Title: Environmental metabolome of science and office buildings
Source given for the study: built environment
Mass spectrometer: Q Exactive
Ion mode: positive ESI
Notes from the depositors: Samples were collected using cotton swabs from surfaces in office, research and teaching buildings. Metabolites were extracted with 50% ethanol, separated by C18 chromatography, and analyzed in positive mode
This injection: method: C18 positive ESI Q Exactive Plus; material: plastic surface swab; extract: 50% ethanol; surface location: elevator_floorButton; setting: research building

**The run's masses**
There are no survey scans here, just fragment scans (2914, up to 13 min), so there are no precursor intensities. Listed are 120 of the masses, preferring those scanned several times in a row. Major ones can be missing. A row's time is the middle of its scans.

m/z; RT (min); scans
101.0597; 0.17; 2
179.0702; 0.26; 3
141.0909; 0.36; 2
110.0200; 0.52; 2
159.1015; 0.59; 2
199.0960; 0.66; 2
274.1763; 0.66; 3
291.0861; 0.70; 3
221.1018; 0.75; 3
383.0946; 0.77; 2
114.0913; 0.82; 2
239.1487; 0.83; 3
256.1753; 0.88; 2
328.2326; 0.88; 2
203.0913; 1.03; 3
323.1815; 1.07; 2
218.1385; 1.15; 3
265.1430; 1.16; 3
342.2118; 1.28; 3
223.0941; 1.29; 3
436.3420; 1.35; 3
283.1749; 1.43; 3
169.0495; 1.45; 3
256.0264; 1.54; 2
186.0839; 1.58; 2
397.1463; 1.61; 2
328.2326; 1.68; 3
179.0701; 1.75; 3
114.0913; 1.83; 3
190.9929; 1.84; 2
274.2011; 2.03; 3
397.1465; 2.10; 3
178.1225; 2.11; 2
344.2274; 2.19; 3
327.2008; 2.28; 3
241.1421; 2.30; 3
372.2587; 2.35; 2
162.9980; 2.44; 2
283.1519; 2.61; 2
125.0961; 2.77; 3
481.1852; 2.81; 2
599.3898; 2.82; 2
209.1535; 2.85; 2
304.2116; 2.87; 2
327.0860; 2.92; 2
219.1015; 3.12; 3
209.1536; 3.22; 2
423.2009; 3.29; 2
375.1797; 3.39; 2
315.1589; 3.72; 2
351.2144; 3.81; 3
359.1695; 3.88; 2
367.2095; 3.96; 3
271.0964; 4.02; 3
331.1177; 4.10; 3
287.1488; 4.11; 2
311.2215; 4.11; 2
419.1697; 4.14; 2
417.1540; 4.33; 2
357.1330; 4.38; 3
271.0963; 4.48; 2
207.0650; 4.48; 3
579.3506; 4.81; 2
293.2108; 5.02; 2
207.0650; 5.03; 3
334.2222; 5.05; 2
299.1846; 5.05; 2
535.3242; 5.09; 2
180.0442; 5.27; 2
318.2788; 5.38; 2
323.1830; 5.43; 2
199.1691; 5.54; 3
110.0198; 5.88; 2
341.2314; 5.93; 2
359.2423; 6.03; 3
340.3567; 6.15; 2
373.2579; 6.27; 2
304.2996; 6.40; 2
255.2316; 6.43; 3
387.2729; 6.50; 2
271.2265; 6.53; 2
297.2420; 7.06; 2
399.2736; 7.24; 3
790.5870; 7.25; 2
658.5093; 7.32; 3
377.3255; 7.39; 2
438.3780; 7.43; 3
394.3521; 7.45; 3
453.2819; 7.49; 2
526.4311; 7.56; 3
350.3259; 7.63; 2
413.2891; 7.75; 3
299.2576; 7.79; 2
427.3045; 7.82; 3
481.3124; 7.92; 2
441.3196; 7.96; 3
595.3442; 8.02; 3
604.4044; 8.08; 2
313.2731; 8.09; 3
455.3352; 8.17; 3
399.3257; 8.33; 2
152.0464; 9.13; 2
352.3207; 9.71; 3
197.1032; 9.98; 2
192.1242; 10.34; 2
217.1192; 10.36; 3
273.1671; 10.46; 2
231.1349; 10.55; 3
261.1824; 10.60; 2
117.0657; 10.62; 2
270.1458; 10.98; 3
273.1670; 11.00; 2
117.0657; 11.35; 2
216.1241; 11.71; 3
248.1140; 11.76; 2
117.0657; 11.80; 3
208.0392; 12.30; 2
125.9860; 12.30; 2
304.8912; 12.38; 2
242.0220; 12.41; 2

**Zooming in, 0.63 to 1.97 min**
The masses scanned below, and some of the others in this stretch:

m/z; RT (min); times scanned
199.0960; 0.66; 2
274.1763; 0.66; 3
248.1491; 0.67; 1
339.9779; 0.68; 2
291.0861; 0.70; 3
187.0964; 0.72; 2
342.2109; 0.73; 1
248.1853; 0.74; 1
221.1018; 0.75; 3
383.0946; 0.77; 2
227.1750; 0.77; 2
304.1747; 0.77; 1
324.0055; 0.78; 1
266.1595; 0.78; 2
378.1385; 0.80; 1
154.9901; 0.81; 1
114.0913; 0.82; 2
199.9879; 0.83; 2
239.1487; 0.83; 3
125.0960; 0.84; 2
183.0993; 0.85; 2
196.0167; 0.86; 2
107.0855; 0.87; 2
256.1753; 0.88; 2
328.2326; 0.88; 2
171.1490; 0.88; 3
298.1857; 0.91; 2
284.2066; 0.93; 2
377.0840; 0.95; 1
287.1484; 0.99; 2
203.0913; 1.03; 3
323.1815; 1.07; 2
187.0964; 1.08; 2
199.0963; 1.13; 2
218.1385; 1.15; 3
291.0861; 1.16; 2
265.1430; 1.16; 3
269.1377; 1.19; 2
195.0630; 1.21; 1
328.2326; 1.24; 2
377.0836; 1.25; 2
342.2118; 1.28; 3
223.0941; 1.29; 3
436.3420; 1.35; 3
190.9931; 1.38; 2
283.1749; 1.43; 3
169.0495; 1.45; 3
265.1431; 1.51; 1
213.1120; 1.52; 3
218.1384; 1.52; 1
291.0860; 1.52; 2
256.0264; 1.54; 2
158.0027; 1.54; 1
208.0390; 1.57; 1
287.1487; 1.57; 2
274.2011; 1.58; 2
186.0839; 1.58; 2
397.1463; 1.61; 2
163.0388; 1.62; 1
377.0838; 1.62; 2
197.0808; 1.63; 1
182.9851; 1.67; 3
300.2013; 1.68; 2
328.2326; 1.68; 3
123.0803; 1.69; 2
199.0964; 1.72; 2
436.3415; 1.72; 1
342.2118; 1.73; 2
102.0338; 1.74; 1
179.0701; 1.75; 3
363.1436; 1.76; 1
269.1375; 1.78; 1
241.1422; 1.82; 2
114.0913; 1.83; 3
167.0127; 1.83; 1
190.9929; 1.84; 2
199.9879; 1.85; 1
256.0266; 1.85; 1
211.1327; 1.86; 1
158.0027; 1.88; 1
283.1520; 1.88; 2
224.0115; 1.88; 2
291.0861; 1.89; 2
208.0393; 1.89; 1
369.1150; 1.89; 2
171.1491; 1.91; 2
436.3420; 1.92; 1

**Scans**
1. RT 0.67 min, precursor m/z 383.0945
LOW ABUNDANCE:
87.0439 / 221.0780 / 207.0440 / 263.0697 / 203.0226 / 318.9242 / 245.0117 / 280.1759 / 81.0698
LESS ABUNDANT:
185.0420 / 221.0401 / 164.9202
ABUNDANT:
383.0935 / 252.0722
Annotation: Tentative composition C15H20NaO10+. A better scan would help confirm this.

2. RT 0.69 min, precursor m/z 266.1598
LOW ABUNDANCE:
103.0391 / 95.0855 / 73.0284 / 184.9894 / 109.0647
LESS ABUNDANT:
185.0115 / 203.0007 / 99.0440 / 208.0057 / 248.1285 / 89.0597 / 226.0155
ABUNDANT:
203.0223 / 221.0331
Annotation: Tentative composition C11H24NO6+. A better scan would help confirm this. Much of the strong signal is not assigned to this ion.

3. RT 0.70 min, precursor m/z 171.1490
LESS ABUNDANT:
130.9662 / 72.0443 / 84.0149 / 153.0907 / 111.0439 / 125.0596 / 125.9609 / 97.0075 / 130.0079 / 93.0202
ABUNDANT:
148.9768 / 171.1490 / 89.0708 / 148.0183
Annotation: Tentative composition C9H19N2O+. A better scan would help confirm this. Much of the strong signal is not assigned to this ion.

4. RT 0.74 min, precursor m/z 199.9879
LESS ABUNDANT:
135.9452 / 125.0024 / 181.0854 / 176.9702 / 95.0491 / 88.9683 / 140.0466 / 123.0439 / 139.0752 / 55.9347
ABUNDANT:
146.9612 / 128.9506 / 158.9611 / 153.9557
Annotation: Reads as iron adduct ion (FeC5H8N2O3+). Estimated probability 0.94.

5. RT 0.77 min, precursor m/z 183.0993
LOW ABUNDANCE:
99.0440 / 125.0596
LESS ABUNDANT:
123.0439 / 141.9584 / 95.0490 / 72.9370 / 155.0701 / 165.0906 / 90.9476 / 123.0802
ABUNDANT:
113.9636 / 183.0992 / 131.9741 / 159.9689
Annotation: Tentative composition C6H11N6O+. A better scan would help confirm this. Much of the strong signal is not assigned to this ion.

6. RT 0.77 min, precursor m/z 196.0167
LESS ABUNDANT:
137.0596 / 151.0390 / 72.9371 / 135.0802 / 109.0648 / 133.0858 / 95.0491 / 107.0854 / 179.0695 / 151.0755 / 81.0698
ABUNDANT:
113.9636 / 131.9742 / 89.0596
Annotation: Reads as iron adduct ion (FeC6H10N3O+). Estimated probability 0.52.

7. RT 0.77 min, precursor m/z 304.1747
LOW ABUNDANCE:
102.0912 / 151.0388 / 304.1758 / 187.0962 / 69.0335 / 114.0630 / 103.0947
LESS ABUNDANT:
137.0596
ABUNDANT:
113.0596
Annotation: [M+NH4]+ of C14H22O6, probably C=C(C)C(=O)OCCOCCOCCOC(=O)C(=C)C. Estimated probability 0.75. Likely class: Carboxylic acids and derivatives.
Peak assignments:
  113.0596 C6H9O2+
  137.0596 C8H9O2+
  151.0388 C8H7O3+
  187.0962 C9H15O4+
  304.1758 C14H26NO6+ (precursor)
Candidates for C14H22O6 [M+NH4]+, with the chance of each:
  C=C(C)C(=O)OCCOCCOCCOC(=O)C(=C)C, p=0.75
  none of these, p=0.25

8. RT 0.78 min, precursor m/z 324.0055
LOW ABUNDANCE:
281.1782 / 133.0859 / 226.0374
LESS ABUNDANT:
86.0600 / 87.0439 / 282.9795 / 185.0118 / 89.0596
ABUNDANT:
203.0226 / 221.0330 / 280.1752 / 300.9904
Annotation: Low-mass fragments fit 89.0596 C4H9O2+, 87.0439 C4H7O2+, 86.0600 C4H8NO+.

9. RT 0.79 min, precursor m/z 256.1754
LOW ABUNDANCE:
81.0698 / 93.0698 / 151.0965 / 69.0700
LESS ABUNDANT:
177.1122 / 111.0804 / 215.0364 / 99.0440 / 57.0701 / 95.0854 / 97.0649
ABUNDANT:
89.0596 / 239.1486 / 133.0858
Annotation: [M+NH4]+ of C10H22O6; best candidate, uncertain: pentaethylene glycol, OCCOCCOCCOCCOCCO. Estimated probability 0.63.
Peak assignments:
  57.0701 C4H9+
  69.0700 C5H9+
  81.0698 C6H9+
  89.0596 C4H9O2+
  93.0698 C7H9+
  95.0854 C7H11+
  97.0649 C6H9O+
  99.0440 C5H7O2+
  111.0804 C7H11O+
  133.0858 C6H13O3+
  151.0965 C6H15O4+
  177.1122 C8H17O4+
  239.1486 C10H23O6+
Candidates for C10H22O6 [M+NH4]+, with the chance of each:
  pentaethylene glycol, OCCOCCOCCOCCOCCO, p=0.63
  none of these, p=0.37

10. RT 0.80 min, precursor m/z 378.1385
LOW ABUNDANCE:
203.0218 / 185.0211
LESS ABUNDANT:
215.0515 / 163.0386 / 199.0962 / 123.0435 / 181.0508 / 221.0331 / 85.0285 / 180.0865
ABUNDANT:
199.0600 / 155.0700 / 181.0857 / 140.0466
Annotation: [M+NH4]+ of C15H20O10: Glucosyringic acid, COc1cc(C(=O)O)cc(OC)c1OC1OC(CO)C(O)C(O)C1O, or an isomer much like it. Estimated probability 0.91. Likely class: Tannins.
Peak assignments:
  85.0285 C4H5O2+
  123.0435 C7H7O2+
  140.0466 C7H8O3+•
  155.0700 C8H11O3+
  163.0386 C9H7O3+
  180.0865 C6H14NO5+
  181.0857 C10H13O3+
  199.0600 C9H11O5+
  199.0962 C10H15O4+
Candidates for C15H20O10 [M+NH4]+, with the chance of each:
  Glucosyringic acid, COc1cc(C(=O)O)cc(OC)c1OC1OC(CO)C(O)C(O)C1O, p=0.34
  Benzoic acid + 1O, 2MeO, O-Hex, COc1cc(C(=O)OC2OC(CO)C(O)C(O)C2O)cc(OC)c1O, p=0.18
  none of these, p=0.48

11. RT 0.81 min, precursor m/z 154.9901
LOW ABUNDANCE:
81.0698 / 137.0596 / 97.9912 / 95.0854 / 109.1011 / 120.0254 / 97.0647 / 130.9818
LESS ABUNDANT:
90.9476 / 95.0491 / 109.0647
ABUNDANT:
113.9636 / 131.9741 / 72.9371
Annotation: Likely inorganic or metal-containing ion. Estimated probability 0.80.

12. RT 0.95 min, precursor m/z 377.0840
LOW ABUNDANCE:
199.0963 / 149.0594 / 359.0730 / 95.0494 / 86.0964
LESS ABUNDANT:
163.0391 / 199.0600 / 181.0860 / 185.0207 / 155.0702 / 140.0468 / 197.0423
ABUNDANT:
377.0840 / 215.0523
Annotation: Tentatively Isobiflorin, Cc1cc(=O)c2c(O)cc(O)c(C3OC(CO)C(O)C(O)C3O)c2o1 or a related isomer (C16H18O9, [M+Na]+). This ion alone may not settle the call. Estimated probability 0.53.
Peak assignments:
  95.0494 C6H7O+
  140.0468 C7H8O3+•
  149.0594 C9H9O2+
  155.0702 C8H11O3+
  163.0391 C9H7O3+
  181.0860 C10H13O3+
  185.0207 C9H6NaO3+
  197.0423 C7H10NaO5+
  199.0600 C9H11O5+
  199.0963 C10H15O4+
  215.0523 C7H12NaO6+
  359.0730 C16H16NaO8+
  377.0840 C16H18NaO9+ (precursor)

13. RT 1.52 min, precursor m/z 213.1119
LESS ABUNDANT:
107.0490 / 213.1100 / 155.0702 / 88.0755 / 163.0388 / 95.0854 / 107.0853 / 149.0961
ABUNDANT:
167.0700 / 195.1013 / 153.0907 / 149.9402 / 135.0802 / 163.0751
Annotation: Ion formula C11H17O4+; adduct and structure open. Estimated probability 0.98.
Peak assignments:
  95.0854 C7H11+
  107.0490 C7H7O+
  107.0853 C8H11+
  135.0802 C9H11O+
  149.0961 C10H13O+
  153.0907 C9H13O2+
  155.0702 C8H11O3+
  163.0751 C10H11O2+
  167.0700 C9H11O3+
  195.1013 C11H15O3+
  213.1100 C11H17O4+ (precursor)

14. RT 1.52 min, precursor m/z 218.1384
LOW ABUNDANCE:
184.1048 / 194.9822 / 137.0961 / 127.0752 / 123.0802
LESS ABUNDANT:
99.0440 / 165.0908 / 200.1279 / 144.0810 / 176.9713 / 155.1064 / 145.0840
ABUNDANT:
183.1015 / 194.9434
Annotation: Likely formula C10H16O4 ([M+NH4]+, ion C10H20NO4+). Estimated probability 0.99.
Peak assignments:
  99.0440 C5H7O2+
  123.0802 C8H11O+
  127.0752 C7H11O2+
  137.0961 C9H13O+
  155.1064 C9H15O2+
  165.0908 C10H13O2+
  183.1015 C10H15O3+
  200.1279 C10H18NO3+

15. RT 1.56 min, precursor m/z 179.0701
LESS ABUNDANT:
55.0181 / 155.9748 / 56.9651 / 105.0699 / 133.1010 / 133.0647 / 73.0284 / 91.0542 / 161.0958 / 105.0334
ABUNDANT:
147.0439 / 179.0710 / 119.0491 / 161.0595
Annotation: Formula C10H10O3, ion [M+H]+. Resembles Coniferyl aldehyde (COc1cc(C=CC=O)ccc1O) but not peak for peak; possibly an isomer. Class: Benzenoids / Phenols.
Peak assignments:
  55.0181 C3H3O+
  91.0542 C7H7+
  105.0699 C8H9+
  119.0491 C8H7O+
  133.0647 C9H9O+
  147.0439 C9H7O2+
  161.0595 C10H9O2+
  179.0710 C10H11O3+ (precursor)

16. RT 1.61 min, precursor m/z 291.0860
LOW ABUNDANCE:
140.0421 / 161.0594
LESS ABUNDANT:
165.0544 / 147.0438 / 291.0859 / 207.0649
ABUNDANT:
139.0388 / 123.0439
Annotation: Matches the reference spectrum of epicatechin. Formula C15H14O6, ion [M+H]+, structure c1(C2Oc3cc(O)cc(O)c3CC2O)ccc(O)c(O)c1. The spectrum does not separate it from 3`,4,4`,5,7-Pentahydroxyflavan (Oc1cc(O)c2c(c1)OC(c1ccc(O)c(O)c1)CC2O).
Peak assignments:
  123.0439 C7H7O2+
  139.0388 C7H7O3+
  147.0438 C9H7O2+
  161.0594 C10H9O2+
  165.0544 C9H9O3+
  207.0649 C11H11O4+
  291.0859 C15H15O6+ (precursor)

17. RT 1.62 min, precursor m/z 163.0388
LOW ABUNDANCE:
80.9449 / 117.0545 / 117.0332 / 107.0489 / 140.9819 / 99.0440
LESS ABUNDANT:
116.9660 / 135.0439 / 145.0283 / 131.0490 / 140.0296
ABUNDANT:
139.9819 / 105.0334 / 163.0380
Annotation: Tentative composition C9H7O3+.

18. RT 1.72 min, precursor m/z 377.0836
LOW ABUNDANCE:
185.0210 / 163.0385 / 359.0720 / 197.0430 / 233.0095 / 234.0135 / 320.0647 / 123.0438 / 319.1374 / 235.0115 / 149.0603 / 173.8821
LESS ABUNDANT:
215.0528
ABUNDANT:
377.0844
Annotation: [M+Na]+ of C16H18O9; best candidate, uncertain: Chlorogenic Acid, O=C(C=Cc1ccc(O)c(O)c1)OC1CC(O)(C(=O)O)CC(O)C1O. Estimated probability 0.53. Likely class: Organooxygen compounds.
Peak assignments:
  123.0438 C7H7O2+
  149.0603 C9H9O2+
  163.0385 C9H7O3+
  185.0210 C9H6NaO3+
  215.0528 C7H12NaO6+
  234.0135 C9H7NaO6+•
  377.0844 C16H18NaO9+ (precursor)
Candidates for C16H18O9 [M+Na]+, with the chance of each:
  Chlorogenic Acid, O=C(C=Cc1ccc(O)c(O)c1)OC1CC(O)(C(=O)O)CC(O)C1O, p=0.53
  Cryptochlorogenic acid, O=C(C=Cc1ccc(O)c(O)c1)OC1C(O)CC(O)(C(=O)O)CC1O, p=0.05
  1-Caffeoylquinic acid, O=C(C=Cc1ccc(O)c(O)c1)OC1(C(=O)O)CC(O)C(O)C(O)C1, p=0.03
  none of these, p=0.39

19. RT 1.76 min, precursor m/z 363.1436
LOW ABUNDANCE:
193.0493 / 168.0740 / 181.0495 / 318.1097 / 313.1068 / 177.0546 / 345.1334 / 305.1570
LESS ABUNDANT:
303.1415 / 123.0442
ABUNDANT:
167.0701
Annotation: Likely formula C19H22O7 ([M+H]+, ion C19H23O7+). Estimated probability 0.94.
Peak assignments:
  123.0442 C7H7O2+
  167.0701 C9H11O3+
  181.0495 C9H9O4+
  193.0493 C10H9O4+

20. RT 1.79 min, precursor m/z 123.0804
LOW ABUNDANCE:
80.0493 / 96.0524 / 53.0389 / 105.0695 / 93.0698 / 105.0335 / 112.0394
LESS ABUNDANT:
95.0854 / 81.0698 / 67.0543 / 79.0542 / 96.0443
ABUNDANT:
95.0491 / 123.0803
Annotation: Ion formula C8H11O+; adduct and structure open. Estimated probability 1.00.
Peak assignments:
  53.0389 C4H5+
  67.0543 C5H7+
  79.0542 C6H7+
  81.0698 C6H9+
  95.0491 C6H7O+
  95.0854 C7H11+
  123.0803 C8H11O+ (precursor)

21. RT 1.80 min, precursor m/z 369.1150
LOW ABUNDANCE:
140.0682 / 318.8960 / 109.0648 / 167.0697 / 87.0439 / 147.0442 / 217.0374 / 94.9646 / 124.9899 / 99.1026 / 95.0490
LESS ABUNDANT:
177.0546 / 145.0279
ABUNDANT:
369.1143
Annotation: Tentative composition C15H22NaO9+. Estimated probability 0.59.
Peak assignments:
  87.0439 C4H7O2+
  95.0490 C6H7O+
  109.0648 C7H9O+
  145.0279 C9H5O2+
  147.0442 C9H7O2+
  167.0697 C9H11O3+
  177.0546 C10H9O3+
  369.1143 C15H22NaO9+ (precursor)

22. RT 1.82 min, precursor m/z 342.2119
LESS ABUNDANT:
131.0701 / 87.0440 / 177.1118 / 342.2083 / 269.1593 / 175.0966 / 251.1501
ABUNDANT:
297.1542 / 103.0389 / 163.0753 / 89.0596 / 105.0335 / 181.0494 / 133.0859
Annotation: Likely formula C14H28O8 ([M+NH4]+, ion C14H32NO8+). Estimated probability 0.88.
Peak assignments:
  87.0440 C4H7O2+
  89.0596 C4H9O2+
  103.0389 C4H7O3+
  105.0335 C7H5O+
  131.0701 C6H11O3+
  133.0859 C6H13O3+
  163.0753 C10H11O2+
  175.0966 C8H15O4+
  177.1118 C8H17O4+
  181.0494 C9H9O4+
  269.1593 C11H25O7+
  297.1542 C12H25O8+
  342.2083 C14H32NO8+ (precursor)
Candidates for C14H28O8 [M+NH4]+, with the chance of each:
  CCOC(=O)COCCOCCOCCOCCOCCO, p=0.12
  none of these, p=0.88

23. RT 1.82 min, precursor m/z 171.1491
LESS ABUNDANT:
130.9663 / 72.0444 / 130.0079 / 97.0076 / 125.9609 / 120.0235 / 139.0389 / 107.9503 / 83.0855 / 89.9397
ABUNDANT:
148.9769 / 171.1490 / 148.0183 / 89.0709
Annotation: Tentative composition C9H19N2O+. Much of the strong signal is not assigned to this ion.

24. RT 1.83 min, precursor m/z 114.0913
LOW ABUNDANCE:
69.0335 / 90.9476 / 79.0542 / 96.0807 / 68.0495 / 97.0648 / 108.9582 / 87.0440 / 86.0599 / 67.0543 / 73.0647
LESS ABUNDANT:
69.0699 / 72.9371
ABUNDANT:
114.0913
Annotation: Likely formula C6H11NO ([M+H]+, ion C6H12NO+). Estimated probability 0.78.
Peak assignments:
  67.0543 C5H7+
  68.0495 C4H6N+
  69.0335 C4H5O+
  69.0699 C5H9+
  73.0647 C4H9O+
  79.0542 C6H7+
  86.0599 C4H8NO+
  96.0807 C6H10N+
  97.0648 C6H9O+
  114.0913 C6H12NO+ (precursor)
Candidates for C6H11NO [M+H]+, with the chance of each:
  Caprolactam, OC1=NCCCCC1, p=0.25
  3-iminohexan-2-one, CCCC(=N)C(C)=O, p=0.05
  none of these, p=0.70

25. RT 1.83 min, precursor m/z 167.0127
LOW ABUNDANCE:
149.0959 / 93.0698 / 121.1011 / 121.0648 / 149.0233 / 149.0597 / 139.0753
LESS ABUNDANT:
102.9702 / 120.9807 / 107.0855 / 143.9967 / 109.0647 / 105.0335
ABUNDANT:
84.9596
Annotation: Likely inorganic or metal-containing ion. A better scan would help confirm this. Estimated probability 0.78.

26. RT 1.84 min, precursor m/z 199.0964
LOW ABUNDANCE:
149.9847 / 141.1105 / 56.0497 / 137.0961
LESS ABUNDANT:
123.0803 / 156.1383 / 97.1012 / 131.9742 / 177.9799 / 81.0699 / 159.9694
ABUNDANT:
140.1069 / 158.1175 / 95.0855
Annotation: Tentative composition C10H15O4+. Much of the strong signal is not assigned to this ion.

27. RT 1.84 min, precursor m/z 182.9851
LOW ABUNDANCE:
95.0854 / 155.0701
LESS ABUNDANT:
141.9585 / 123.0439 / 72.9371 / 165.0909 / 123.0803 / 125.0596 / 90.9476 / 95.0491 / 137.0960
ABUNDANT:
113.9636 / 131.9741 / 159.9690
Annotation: Reads as iron adduct ion (FeC5H7N2O2+). A better scan would help confirm this. Estimated probability 0.86.

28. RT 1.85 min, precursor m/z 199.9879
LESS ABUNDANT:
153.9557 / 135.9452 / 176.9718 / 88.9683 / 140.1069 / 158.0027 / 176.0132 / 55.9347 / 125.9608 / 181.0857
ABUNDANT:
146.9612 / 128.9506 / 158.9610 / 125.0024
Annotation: Reads as iron adduct ion (FeC5H8N2O3+). Estimated probability 0.95.

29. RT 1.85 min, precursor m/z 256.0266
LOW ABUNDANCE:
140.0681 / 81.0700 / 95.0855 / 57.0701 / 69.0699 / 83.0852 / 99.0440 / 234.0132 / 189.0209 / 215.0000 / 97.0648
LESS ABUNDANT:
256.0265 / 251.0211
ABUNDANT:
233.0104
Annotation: Reads as iron adduct ion (FeC9H14NO4+). Estimated probability 0.76.

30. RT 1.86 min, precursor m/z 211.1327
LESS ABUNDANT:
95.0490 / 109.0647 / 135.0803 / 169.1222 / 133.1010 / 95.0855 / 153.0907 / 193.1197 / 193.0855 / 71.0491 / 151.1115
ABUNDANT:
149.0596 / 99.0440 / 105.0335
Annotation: Ion formula C12H19O3+; adduct and structure open. Estimated probability 1.00.
Peak assignments:
  71.0491 C4H7O+
  95.0490 C6H7O+
  95.0855 C7H11+
  99.0440 C5H7O2+
  105.0335 C7H5O+
  109.0647 C7H9O+
  133.1010 C10H13+
  135.0803 C9H11O+
  149.0596 C9H9O2+
  151.1115 C10H15O+
  153.0907 C9H13O2+
  169.1222 C10H17O2+

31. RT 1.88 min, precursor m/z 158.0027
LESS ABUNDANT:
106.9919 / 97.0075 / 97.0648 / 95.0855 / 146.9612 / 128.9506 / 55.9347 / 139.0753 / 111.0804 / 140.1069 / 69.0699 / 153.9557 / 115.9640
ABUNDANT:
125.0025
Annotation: No annotation.

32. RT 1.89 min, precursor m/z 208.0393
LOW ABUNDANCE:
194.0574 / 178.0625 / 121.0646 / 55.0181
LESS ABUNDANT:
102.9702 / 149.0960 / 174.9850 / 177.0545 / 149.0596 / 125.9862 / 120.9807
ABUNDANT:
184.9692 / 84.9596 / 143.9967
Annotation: Low-mass fragments fit 55.0181 C3H3O+.

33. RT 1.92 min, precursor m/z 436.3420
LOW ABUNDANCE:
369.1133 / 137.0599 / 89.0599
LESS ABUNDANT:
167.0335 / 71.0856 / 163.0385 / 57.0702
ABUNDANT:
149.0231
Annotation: Likely formula C26H42O4 ([M+NH4]+, ion C26H46NO4+). Estimated probability 0.90. Likely class: Benzene and substituted derivatives.
Peak assignments:
  57.0702 C4H9+
  71.0856 C5H11+
  137.0599 C8H9O2+
  149.0231 C8H5O3+
  163.0385 C9H7O3+
  167.0335 C8H7O4+
Candidates for C26H42O4 [M+NH4]+, with the chance of each:
  Dinonyl phthalate, CCCCCCCCCOC(=O)c1ccccc1C(=O)OCCCCCCCCC, p=0.11
  Octyl decyl phthalate, CCCCCCCCCCOC(=O)c1ccccc1C(=O)OCCCCCCCC, p=0.05
  1-O-heptyl 2-O-undecyl benzene-1,2-dicarboxylate, CCCCCCCCCCCOC(=O)c1ccccc1C(=O)OCCCCCCC, p=0.04
  bis(2-ethylheptyl) benzene-1,2-dicarboxylate, CCCCCC(CC)COC(=O)c1ccccc1C(=O)OCC(CC)CCCCC, p=0.03
  none of these, p=0.77

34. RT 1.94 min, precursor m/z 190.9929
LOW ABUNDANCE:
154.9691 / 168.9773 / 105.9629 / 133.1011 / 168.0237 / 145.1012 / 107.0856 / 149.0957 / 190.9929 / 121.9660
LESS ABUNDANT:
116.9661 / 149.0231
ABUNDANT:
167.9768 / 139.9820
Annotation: Likely inorganic or metal-containing ion. Estimated probability 0.80.

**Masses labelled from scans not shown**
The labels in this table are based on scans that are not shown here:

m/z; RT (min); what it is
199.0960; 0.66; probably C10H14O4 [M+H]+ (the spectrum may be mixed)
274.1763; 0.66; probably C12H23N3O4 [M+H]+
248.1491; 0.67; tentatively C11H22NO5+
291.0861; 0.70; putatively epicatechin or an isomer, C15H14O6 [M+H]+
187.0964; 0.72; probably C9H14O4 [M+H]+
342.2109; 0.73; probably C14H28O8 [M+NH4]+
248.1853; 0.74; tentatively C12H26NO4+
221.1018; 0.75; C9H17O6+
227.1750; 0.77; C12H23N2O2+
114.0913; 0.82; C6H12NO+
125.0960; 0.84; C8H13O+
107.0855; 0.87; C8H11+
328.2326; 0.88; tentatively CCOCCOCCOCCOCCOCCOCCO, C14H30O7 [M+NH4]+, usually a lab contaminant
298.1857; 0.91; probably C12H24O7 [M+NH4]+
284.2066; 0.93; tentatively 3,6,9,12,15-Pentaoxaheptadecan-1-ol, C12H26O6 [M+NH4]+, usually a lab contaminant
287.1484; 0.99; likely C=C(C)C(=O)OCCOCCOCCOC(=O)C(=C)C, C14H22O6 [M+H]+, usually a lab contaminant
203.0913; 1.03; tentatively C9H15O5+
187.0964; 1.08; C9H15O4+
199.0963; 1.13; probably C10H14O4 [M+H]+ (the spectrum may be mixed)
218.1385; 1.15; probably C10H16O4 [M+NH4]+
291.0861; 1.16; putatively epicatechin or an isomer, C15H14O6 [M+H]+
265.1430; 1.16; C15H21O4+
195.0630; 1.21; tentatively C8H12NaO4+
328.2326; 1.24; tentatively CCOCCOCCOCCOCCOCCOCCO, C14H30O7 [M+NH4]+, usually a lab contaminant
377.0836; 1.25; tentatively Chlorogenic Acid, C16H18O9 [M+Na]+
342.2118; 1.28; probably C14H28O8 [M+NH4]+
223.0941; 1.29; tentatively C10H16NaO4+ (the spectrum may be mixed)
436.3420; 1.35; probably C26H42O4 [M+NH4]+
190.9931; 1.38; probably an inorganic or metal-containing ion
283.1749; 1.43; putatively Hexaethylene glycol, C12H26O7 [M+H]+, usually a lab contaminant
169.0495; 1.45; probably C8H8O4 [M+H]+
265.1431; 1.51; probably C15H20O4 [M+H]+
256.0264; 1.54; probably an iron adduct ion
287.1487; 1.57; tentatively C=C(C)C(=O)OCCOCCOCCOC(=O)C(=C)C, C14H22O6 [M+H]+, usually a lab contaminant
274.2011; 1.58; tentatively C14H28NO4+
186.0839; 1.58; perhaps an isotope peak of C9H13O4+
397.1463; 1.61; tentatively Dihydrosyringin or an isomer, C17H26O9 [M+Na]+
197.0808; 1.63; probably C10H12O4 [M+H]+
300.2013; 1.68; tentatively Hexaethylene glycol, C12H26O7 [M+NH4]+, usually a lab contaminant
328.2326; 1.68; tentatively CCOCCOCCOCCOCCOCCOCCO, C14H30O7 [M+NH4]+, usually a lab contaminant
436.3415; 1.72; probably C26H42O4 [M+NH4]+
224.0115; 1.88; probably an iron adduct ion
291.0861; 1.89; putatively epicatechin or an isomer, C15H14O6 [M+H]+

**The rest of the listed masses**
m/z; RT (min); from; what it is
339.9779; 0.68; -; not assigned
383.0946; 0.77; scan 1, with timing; probably [M+Na]+ of the molecule that gives 378.1385 (Glucosyringic acid or an isomer)
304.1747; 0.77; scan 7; likely C=C(C)C(=O)OCCOCCOCCOC(=O)C(=C)C, C14H22O6 [M+NH4]+, usually a lab contaminant
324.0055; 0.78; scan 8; not assigned
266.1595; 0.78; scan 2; tentatively C11H24NO6+ (the spectrum may be mixed)
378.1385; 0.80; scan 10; Glucosyringic acid or an isomer, C15H20O10 [M+NH4]+
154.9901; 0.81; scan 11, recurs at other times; probably an inorganic or metal-containing ion (perhaps background, or a peak's tail)
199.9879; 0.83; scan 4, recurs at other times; probably an iron adduct ion (perhaps background, or a peak's tail)
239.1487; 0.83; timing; probably [M+H]+ of the molecule that gives 256.1753 (tentatively pentaethylene glycol), usually a lab contaminant
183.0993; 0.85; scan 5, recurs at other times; tentatively C6H11N6O+ (the spectrum may be mixed) (perhaps background, or a peak's tail)
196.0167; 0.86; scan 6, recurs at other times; probably an iron adduct ion (perhaps background, or a peak's tail)
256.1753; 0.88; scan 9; tentatively pentaethylene glycol, C10H22O6 [M+NH4]+, usually a lab contaminant
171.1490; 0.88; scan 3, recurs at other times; tentatively C9H19N2O+ (the spectrum may be mixed) (perhaps background, or a peak's tail)
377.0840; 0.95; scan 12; tentatively Isobiflorin or an isomer, C16H18O9 [M+Na]+
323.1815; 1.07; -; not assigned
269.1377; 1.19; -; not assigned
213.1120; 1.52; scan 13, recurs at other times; C11H17O4+ (perhaps background, or a peak's tail)
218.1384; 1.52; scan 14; probably C10H16O4 [M+NH4]+
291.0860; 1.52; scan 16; putatively epicatechin or an isomer, C15H14O6 [M+H]+
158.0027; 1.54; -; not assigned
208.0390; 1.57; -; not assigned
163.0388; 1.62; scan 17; tentatively C9H7O3+
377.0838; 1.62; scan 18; tentatively Chlorogenic Acid, C16H18O9 [M+Na]+
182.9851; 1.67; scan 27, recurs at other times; probably an iron adduct ion (perhaps background, or a peak's tail)
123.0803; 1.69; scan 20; C8H11O+
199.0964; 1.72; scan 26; tentatively C10H15O4+ (the spectrum may be mixed)
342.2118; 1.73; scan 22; probably C14H28O8 [M+NH4]+
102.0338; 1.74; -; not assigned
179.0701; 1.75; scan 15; tentatively Coniferyl aldehyde or an isomer, C10H10O3 [M+H]+
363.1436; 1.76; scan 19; probably C19H22O7 [M+H]+
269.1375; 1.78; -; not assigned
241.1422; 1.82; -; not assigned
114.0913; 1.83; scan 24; probably C6H11NO [M+H]+
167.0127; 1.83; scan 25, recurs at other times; probably an inorganic or metal-containing ion (perhaps background, or a peak's tail)
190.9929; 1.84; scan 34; probably an inorganic or metal-containing ion
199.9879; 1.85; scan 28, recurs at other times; probably an iron adduct ion (perhaps background, or a peak's tail)
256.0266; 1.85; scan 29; probably an iron adduct ion
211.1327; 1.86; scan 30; C12H19O3+
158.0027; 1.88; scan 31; not assigned
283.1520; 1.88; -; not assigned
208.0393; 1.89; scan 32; not assigned
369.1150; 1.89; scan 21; tentatively C15H22NaO9+
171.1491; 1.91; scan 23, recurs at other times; tentatively C9H19N2O+ (the spectrum may be mixed) (perhaps background, or a peak's tail)
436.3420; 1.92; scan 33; probably C26H42O4 [M+NH4]+

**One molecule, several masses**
- At 0.80 min, 2 masses probably come from one molecule, Glucosyringic acid or an isomer (C15H20O10): 378.1385 [M+NH4]+ and 383.0946 [M+Na]+.
- At 0.88 min, 2 masses probably come from one molecule, tentatively pentaethylene glycol (C10H22O6), usually a lab contaminant: 256.1753 [M+NH4]+ and 239.1487 [M+H]+.